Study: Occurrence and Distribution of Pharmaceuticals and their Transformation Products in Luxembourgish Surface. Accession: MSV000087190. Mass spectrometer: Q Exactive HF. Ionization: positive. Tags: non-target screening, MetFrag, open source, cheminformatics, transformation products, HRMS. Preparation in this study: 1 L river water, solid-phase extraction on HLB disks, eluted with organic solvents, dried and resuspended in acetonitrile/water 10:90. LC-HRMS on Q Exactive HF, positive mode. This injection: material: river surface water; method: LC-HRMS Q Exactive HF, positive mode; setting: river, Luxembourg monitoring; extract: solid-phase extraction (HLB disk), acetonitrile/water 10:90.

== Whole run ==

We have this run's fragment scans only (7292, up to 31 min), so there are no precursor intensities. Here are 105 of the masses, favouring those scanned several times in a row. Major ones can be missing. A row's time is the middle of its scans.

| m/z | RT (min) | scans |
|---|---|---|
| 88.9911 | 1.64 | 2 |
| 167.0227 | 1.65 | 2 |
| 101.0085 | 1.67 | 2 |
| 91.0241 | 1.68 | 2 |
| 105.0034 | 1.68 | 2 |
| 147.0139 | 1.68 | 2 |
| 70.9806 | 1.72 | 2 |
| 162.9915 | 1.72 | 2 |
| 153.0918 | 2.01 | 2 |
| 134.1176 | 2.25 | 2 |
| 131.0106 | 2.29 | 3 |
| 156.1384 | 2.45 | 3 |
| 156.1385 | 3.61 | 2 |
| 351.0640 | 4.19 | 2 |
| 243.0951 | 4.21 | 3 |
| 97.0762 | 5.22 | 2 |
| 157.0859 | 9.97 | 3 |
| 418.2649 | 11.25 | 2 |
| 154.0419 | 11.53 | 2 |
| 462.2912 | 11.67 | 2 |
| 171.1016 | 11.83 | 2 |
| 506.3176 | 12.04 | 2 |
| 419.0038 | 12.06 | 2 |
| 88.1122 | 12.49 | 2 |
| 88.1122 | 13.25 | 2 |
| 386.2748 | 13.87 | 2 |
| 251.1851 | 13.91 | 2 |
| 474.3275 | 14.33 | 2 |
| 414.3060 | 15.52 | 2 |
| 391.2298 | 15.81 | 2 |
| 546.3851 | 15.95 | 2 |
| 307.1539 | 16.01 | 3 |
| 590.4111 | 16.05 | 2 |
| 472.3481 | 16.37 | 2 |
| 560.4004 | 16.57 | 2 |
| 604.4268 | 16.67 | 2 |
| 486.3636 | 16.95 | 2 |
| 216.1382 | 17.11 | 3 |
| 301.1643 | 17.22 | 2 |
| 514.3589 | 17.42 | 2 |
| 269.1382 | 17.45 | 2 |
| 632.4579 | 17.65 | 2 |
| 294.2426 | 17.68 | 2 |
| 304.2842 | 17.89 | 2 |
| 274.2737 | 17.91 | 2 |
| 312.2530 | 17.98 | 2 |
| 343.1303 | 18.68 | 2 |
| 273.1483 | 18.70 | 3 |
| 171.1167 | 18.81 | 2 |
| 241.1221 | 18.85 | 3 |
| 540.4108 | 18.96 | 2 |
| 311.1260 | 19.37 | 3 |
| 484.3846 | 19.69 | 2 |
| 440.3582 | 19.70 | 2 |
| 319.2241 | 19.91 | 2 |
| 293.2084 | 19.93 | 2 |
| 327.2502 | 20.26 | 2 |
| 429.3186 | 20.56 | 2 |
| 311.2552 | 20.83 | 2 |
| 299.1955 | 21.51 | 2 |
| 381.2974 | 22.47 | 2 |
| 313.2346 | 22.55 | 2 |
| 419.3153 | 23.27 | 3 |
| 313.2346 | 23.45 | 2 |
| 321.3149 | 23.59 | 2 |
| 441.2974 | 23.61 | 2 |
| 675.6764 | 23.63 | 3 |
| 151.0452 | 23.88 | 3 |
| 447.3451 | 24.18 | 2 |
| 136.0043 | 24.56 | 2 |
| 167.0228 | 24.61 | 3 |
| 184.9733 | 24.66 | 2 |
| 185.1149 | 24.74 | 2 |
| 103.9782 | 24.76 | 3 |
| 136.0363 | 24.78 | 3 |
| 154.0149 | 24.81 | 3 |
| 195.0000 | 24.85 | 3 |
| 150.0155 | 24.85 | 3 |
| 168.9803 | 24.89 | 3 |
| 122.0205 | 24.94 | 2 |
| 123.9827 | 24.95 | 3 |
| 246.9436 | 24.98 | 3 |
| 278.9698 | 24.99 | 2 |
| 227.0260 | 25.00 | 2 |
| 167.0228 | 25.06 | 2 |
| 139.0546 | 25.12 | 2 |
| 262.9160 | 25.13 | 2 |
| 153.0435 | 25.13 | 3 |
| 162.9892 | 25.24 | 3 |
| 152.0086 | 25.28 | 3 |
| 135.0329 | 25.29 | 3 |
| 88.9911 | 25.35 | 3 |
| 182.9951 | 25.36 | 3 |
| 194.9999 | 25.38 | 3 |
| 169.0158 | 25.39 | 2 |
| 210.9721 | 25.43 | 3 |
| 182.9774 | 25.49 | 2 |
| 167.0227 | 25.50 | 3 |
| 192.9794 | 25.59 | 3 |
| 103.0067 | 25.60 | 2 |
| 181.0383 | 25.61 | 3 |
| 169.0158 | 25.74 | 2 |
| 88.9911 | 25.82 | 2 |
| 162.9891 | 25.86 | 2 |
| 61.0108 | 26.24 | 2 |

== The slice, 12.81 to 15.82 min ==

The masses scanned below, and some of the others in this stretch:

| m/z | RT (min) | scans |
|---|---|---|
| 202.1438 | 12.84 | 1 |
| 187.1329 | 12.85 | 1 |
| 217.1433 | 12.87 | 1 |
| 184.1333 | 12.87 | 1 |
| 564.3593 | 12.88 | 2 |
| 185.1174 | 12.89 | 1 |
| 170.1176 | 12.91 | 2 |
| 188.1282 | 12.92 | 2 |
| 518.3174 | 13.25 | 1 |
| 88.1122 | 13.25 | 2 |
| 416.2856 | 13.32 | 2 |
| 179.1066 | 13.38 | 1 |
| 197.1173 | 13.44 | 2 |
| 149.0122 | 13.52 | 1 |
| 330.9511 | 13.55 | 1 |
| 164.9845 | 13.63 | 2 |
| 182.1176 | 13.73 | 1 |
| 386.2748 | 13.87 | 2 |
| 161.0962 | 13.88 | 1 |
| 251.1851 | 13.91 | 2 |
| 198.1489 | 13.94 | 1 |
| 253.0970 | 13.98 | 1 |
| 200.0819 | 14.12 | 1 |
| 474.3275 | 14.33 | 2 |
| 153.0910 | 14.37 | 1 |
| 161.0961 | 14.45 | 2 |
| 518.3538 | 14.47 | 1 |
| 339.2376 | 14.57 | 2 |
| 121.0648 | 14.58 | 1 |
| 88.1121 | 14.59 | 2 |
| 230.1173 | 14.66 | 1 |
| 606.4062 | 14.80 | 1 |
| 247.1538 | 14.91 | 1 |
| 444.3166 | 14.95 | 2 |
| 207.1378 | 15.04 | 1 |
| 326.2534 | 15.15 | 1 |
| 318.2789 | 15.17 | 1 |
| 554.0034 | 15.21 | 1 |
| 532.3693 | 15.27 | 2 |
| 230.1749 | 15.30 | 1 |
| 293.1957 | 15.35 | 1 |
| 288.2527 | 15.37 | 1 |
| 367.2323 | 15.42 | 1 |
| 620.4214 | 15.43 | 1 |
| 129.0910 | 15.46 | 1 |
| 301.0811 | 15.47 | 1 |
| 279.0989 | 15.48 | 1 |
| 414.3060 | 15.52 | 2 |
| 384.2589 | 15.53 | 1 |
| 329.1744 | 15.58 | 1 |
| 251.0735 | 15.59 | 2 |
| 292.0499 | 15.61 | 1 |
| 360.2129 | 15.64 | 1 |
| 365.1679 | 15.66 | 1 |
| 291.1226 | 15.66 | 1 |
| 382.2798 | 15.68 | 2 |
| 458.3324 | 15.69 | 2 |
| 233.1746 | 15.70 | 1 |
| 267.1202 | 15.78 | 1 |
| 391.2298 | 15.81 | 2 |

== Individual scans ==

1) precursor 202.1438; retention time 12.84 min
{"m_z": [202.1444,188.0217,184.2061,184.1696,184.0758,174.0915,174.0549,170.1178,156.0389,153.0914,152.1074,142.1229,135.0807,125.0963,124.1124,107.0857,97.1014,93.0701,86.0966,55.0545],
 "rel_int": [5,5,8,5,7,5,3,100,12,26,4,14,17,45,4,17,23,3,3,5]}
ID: C10H20NO3+; most likely C10H19NO3 as [M+H]+. No structure assigned. Likely class: Fatty Acyls.
Possible structures for C10H19NO3 [M+H]+ (probability): methyl 9-amino-9-oxononanoate, COC(=O)CCCCCCCC(N)=O (42%); 10-amino-10-oxodecanoic acid, NC(=O)CCCCCCCCC(=O)O (3%); 8-amino-3,6-dimethyl-8-oxooctanoic acid, CC(CCC(C)CC(=O)O)CC(N)=O (3%); other (52%)
Peak formulas, by exact mass: 55.0545 C4H7+ loss of C6H13NO3; 97.1014 C7H13+ loss of C3H7NO3; 107.0857 C8H11+; 124.1124 C8H14N+ loss of C2H6O3; 125.0963 C8H13O+ loss of C2H7NO2; 135.0807 C9H11O+; 142.1229 C8H16NO+ loss of C2H4O2; 153.0914 C9H13O2+; 170.1178 C9H16NO2+ loss of CH4O; 202.1444 C10H20NO3+ precursor

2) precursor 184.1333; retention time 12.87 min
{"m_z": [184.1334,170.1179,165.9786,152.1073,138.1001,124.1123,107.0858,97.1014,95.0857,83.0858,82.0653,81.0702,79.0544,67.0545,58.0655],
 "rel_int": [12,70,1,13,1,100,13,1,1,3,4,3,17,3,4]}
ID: C10H18NO2+; most likely C10H17NO2 as [M+H]+. No structure assigned.
Possible structures for C10H17NO2 [M+H]+ (probability): methyl 8-cyanooctanoate, COC(=O)CCCCCCCC#N (34%); other (66%)
Peak formulas, by exact mass: 79.0544 C6H7+ loss of C4H11NO2; 82.0653 C5H8N+ loss of C5H10O2; 107.0858 C8H11+ loss of C2H7NO2; 124.1123 C8H14N+ loss of C2H4O2; 152.1073 C9H14NO+ loss of CH4O; 170.1179 C9H16NO2+ loss of CH2; 184.1334 C10H18NO2+ precursor

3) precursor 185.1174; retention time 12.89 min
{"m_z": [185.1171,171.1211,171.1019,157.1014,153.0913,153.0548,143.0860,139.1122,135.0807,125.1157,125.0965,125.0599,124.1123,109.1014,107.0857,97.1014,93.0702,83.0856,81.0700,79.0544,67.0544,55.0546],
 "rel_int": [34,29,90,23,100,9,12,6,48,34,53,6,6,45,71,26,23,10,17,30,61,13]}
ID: C10H17O3+; most likely C10H16O3 as [M+H]+. No structure assigned.
Peak formulas, by exact mass: 55.0546 C4H7+ loss of C6H10O3; 67.0544 C5H7+ loss of C5H10O3; 79.0544 C6H7+ loss of C4H10O3; 81.0700 C6H9+ loss of C4H8O3; 83.0856 C6H11+ loss of C4H6O3; 93.0702 C7H9+ loss of C3H8O3; 97.1014 C7H13+ loss of C3H4O3; 107.0857 C8H11+ loss of C2H6O3; 109.1014 C8H13+ loss of C2H4O3; 125.0599 C7H9O2+ loss of C3H8O; 125.0965 C8H13O+ loss of C2H4O2; 135.0807 C9H11O+; 139.1122 C9H15O+ loss of CH2O2; 153.0913 C9H13O2+ loss of CH4O; 171.1019 C9H15O3+ loss of CH2; 185.1171 C10H17O3+ precursor

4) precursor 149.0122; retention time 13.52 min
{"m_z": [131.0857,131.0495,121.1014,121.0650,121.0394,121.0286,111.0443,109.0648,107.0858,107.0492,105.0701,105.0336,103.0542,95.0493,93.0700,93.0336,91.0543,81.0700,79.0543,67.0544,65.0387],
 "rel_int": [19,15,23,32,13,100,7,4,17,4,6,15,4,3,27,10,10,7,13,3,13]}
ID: Not annotated.

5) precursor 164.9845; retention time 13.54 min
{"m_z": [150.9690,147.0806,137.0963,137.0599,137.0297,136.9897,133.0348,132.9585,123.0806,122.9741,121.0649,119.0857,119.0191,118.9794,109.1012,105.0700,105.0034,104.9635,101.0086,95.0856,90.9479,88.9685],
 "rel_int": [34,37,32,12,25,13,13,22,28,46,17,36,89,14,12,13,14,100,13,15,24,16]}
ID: Probably not a sample metabolite as such: iron adduct ion, FeC3H9O4+. This scan alone may not settle the call.

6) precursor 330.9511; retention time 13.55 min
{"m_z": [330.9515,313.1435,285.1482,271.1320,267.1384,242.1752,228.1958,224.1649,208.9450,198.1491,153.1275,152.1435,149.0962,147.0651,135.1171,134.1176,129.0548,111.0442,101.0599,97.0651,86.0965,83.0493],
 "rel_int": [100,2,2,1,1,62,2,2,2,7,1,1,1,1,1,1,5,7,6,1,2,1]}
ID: The ion is C8H11Cl3NaO6+. This ion alone may not settle the call.

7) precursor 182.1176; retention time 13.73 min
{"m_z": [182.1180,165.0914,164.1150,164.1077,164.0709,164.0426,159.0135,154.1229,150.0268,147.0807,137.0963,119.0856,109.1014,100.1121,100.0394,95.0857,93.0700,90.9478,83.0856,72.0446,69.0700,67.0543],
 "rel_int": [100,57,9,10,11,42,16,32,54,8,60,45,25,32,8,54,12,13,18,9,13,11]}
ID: C10H16NO2+; most likely C10H15NO2 as [M+H]+. No structure assigned.
Peak formulas, by exact mass: 67.0543 C5H7+ loss of C5H9NO2; 69.0700 C5H9+ loss of C5H7NO2; 72.0446 C3H6NO+ loss of C7H10O; 83.0856 C6H11+ loss of C4H5NO2; 93.0700 C7H9+ loss of C3H7NO2; 95.0857 C7H11+ loss of C3H5NO2; 100.0394 C4H6NO2+ loss of C6H10; 100.1121 C6H14N+ loss of C4H2O2; 109.1014 C8H13+ loss of C2H3NO2; 119.0856 C9H11+ loss of CH5NO2; 137.0963 C9H13O+ loss of CH3NO; 147.0807 C10H11O+ loss of H2O + NH3; 154.1229 C9H16NO+ loss of CO; 164.1077 C10H14NO+ loss of H2O; 165.0914 C10H13O2+ loss of NH3; 182.1180 C10H16NO2+ precursor

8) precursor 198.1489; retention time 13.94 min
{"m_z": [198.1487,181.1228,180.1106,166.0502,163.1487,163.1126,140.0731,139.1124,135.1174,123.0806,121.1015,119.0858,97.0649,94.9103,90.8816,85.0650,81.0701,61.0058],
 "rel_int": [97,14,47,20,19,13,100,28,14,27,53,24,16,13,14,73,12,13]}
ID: The ion is C11H20NO2+.
Peak formulas, by exact mass: 81.0701 C6H9+ loss of C5H11NO2; 85.0650 C5H9O+ loss of C6H11NO; 97.0649 C6H9O+ loss of C5H11NO; 119.0858 C9H11+; 121.1015 C9H13+ loss of C2H7NO2; 123.0806 C8H11O+ loss of C3H9NO; 135.1174 C10H15+ loss of CH5NO2; 139.1124 C9H15O+ loss of C2H5NO; 163.1126 C11H15O+ loss of H2O + NH3; 181.1228 C11H17O2+ loss of NH3; 198.1487 C11H20NO2+ precursor

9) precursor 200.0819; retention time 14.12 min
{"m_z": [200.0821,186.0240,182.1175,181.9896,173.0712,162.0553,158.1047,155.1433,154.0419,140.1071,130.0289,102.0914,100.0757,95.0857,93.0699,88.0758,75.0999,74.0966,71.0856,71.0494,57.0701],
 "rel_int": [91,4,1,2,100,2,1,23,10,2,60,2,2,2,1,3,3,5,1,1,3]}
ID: Ion formula probably C11H10N3O+.
Peak formulas, by exact mass: 173.0712 C10H9N2O+ loss of HCN; 200.0821 C11H10N3O+ precursor

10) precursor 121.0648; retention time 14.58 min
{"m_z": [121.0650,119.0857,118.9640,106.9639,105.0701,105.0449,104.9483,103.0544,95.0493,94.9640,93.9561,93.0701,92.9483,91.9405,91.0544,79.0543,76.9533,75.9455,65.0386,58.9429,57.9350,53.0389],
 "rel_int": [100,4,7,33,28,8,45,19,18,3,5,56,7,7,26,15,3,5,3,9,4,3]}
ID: The ion is C8H9O+.

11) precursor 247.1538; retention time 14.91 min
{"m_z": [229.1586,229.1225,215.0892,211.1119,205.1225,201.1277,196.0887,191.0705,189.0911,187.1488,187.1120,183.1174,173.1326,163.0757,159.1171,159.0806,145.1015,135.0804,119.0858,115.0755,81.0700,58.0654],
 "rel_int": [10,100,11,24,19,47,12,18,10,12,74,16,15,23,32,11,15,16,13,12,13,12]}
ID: Small ions: 145.1015 C11H13+, 81.0700 C6H9+, 58.0654 C3H8N+.

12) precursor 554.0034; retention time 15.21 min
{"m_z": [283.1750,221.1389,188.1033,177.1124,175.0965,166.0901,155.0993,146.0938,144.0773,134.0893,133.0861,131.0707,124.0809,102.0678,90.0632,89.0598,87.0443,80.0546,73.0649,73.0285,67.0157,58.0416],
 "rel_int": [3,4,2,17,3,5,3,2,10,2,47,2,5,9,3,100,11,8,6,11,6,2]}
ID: Small ions: 89.0598 C4H9O2+, 87.0443 C4H7O2+, 73.0285 C3H5O2+.

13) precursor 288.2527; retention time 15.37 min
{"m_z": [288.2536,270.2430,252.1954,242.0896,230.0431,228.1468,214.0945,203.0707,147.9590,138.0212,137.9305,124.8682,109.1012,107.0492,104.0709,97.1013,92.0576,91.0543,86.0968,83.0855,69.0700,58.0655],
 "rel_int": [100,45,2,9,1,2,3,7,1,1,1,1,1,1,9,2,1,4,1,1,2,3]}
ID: C16H34NO3+; most likely C16H33NO3 as [M+H]+. No structure assigned.
Possible structures for C16H33NO3 [M+H]+ (probability): carboxymethyl-(2-hydroxydodecyl)-dimethylazanium, CCCCCCCCCCC(O)C[N+](C)(C)CC(=O)[O-] (29%); other (71%)
Peak formulas, by exact mass: 58.0655 C3H8N+; 91.0543 C7H7+; 104.0709 C4H10NO2+ loss of C12H24O; 270.2430 C16H32NO2+ loss of H2O; 288.2536 C16H34NO3+ precursor

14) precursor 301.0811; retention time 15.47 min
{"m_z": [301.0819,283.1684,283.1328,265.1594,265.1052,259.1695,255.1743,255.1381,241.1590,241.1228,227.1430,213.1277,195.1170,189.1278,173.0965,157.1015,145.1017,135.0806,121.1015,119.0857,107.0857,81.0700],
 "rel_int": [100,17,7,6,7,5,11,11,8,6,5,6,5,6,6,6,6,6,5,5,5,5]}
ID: Mass differences fit HCl to 265.1052. Small ions: 121.1015 C9H13+, 119.0857 C9H11+, 107.0857 C8H11+, 81.0700 C6H9+.

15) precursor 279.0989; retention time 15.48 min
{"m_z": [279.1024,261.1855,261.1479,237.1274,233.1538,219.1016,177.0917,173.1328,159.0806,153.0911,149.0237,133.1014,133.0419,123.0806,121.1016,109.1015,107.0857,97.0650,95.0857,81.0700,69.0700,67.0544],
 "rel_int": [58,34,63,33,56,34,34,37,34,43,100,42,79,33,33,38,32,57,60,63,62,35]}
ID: Candidate ion formulas, none certain: C11H20O6P+ 0.21. Mass differences fit C6H10O4 to 133.0419. Small ions: 133.1014 C10H13+, 121.1016 C9H13+, 109.1015 C8H13+, 107.0857 C8H11+, 97.0650 C6H9O+, 95.0857 C7H11+, 81.0700 C6H9+, 69.0700 C5H9+, 67.0544 C5H7+.

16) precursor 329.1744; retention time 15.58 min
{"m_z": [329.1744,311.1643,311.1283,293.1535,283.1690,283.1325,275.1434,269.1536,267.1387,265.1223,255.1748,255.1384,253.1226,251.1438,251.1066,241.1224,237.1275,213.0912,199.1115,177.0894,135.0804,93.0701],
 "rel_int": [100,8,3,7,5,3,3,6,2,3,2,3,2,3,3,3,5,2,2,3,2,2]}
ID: The ion is C20H25O4+.
Peak formulas, by exact mass: 93.0701 C7H9+; 135.0804 C9H11O+ loss of C11H14O3; 199.1115 C14H15O+ loss of C6H10O3; 213.0912 C14H13O2+ loss of C6H12O2; 237.1275 C17H17O+ loss of C3H8O3; 241.1224 C16H17O2+ loss of C4H8O2; 251.1066 C17H15O2+; 251.1438 C18H19O+ loss of C2H6O3; 253.1226 C17H17O2+ loss of C3H8O2; 255.1384 C17H19O2+ loss of C3H6O2; 255.1748 C18H23O+ loss of C2H2O3; 265.1223 C18H17O2+; 267.1387 C18H19O2+ loss of C2H6O2; 269.1536 C18H21O2+ loss of C2H4O2; 275.1434 C20H19O+ loss of 3 H2O; 283.1325 C18H19O3+ loss of C2H6O; 283.1690 C19H23O2+ loss of CH2O2; 293.1535 C20H21O2+ loss of 2 H2O; 311.1643 C20H23O3+ loss of H2O; 329.1744 C20H25O4+ precursor

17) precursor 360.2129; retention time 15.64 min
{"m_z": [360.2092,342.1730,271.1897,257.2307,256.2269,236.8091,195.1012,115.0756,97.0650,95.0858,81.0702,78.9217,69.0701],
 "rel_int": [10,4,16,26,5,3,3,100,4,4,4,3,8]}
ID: Ion formula probably C16H30N3O6+. The call may need more than this one scan.
Peak formulas, by exact mass: 69.0701 C5H9+; 97.0650 C6H9O+; 115.0756 C6H11O2+; 256.2269 C15H30NO2+ loss of CN2O4

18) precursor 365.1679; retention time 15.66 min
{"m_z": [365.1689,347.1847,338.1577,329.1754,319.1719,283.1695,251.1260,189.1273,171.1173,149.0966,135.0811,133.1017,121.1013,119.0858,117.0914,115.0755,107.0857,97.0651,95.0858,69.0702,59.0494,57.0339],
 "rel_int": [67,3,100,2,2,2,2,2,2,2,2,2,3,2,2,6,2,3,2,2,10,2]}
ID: Mass differences fit HCN to 338.1577. Small ions: 59.0494 C3H7O+.

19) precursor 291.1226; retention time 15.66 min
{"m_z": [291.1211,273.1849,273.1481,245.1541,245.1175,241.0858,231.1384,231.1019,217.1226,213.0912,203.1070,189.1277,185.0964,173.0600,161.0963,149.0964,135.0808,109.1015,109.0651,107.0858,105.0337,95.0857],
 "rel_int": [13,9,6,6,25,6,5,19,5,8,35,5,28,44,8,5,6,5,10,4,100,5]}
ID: C16H19O5+; most likely C16H18O5 as [M+H]+. No structure assigned.
Peak formulas, by exact mass: 95.0857 C7H11+ loss of C9H8O5; 105.0337 C7H5O+ loss of C9H14O4; 107.0858 C8H11+ loss of C8H8O5; 109.0651 C7H9O+ loss of C9H10O4; 109.1015 C8H13+ loss of C8H6O5; 135.0808 C9H11O+ loss of C7H8O4; 149.0964 C10H13O+ loss of C6H6O4; 161.0963 C11H13O+ loss of C5H6O4; 173.0600 C11H9O2+ loss of C5H10O3; 185.0964 C13H13O+ loss of C3H6O4; 189.1277 C13H17O+ loss of C3H2O4; 203.1070 C13H15O2+ loss of C3H4O3; 213.0912 C14H13O2+ loss of C2H6O3; 217.1226 C14H17O2+ loss of C2H2O3; 231.1019 C14H15O3+ loss of C2H4O2; 241.0858 C15H13O3+; 245.1175 C15H17O3+ loss of CH2O2; 291.1211 C16H19O5+ precursor

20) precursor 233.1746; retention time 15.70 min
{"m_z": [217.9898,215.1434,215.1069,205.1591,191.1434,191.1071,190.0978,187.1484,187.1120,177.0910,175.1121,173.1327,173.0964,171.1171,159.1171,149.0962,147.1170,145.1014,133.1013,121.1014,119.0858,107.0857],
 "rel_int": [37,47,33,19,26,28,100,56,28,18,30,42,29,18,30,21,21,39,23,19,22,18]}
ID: Ion formula probably C12H25O4+. The call may need more than this one scan.

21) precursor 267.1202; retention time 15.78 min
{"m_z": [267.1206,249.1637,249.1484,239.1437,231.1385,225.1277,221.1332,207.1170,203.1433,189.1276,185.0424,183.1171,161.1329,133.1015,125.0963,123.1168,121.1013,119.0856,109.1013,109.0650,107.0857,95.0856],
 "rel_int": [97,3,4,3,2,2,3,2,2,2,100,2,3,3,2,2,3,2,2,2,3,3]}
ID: Ion formula probably C12H20NaO5+. The call may need more than this one scan.
Peak formulas, by exact mass: 185.0424 C6H10NaO5+ loss of C6H10; 267.1206 C12H20NaO5+ precursor

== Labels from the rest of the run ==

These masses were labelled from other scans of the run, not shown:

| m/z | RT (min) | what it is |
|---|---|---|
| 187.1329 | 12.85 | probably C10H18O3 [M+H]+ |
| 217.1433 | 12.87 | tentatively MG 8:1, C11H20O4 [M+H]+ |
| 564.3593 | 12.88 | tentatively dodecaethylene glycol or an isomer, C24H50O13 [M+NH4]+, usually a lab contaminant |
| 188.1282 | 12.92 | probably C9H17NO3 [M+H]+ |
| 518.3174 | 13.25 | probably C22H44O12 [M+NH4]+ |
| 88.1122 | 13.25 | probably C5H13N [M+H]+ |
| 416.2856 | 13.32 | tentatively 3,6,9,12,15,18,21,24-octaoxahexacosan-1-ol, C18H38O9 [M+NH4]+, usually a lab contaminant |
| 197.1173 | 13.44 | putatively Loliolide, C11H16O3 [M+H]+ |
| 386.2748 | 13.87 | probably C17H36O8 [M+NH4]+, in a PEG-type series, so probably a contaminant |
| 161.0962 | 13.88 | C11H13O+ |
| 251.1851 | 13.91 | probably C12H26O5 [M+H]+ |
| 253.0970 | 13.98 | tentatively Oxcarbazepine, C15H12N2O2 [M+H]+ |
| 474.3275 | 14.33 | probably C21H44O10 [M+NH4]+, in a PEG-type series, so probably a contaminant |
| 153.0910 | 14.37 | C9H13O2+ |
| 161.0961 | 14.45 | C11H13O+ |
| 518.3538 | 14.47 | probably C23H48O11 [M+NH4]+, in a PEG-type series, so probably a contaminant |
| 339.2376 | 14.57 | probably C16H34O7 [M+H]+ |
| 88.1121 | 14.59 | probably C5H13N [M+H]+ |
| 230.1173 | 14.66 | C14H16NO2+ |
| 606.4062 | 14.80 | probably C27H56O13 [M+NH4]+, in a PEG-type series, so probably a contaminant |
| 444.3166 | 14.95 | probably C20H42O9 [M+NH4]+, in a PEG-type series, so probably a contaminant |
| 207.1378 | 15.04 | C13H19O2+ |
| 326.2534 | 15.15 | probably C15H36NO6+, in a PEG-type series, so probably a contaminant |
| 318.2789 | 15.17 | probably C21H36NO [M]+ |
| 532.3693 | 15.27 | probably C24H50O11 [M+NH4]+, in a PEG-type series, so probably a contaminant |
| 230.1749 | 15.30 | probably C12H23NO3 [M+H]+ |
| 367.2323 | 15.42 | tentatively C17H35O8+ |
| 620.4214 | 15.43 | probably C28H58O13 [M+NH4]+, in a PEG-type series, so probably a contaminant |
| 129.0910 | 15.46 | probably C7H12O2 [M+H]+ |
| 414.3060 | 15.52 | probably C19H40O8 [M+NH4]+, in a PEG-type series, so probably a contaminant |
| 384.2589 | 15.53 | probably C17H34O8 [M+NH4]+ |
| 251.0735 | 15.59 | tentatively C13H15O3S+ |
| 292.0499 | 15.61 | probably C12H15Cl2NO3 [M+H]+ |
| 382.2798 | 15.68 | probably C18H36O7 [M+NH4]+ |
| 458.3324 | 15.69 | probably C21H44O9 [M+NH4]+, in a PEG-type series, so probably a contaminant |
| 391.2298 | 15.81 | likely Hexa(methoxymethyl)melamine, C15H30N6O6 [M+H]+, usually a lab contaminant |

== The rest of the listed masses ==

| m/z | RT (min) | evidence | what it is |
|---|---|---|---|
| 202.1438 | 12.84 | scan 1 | probably C10H19NO3 [M+H]+ |
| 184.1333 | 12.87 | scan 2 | probably C10H17NO2 [M+H]+ |
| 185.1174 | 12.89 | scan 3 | probably C10H16O3 [M+H]+ |
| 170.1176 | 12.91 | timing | probably [M+H-H2O]+ of the molecule that gives 188.1282 (C9H17NO3) |
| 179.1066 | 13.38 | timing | probably [M+H-H2O]+ of the molecule that gives 197.1173 (putatively Loliolide) |
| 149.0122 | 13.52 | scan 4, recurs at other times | unlabelled (perhaps background, or a peak's tail) |
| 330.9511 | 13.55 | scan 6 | probably C8H11Cl3NaO6+ |
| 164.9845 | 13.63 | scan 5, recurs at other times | probably an iron adduct ion (perhaps background, or a peak's tail) |
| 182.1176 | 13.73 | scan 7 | probably C10H15NO2 [M+H]+ |
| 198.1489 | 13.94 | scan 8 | C11H20NO2+ |
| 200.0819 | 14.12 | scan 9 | tentatively C11H10N3O+ |
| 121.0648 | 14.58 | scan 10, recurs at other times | probably C8H9O+ (perhaps background, or a peak's tail) |
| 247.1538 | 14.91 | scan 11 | unlabelled |
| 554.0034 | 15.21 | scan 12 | unlabelled |
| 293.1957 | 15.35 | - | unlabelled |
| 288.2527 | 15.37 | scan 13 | probably C16H33NO3 [M+H]+ |
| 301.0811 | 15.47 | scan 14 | unlabelled |
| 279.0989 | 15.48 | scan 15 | unlabelled |
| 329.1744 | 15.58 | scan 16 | C20H25O4+ |
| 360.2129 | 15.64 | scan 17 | tentatively C16H30N3O6+ |
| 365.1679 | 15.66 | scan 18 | unlabelled |
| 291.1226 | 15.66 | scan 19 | probably C16H18O5 [M+H]+ |
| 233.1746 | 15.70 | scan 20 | tentatively C12H25O4+ |
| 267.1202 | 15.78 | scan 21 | tentatively C12H20NaO5+ |

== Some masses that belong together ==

- At 12.92 min, 2 masses probably come from one molecule, C9H17NO3: 188.1282 [M+H]+ and 170.1176 [M+H-H2O]+.
- At 13.44 min, 2 masses probably come from one molecule, putatively Loliolide (C11H16O3): 197.1173 [M+H]+ and 179.1066 [M+H-H2O]+.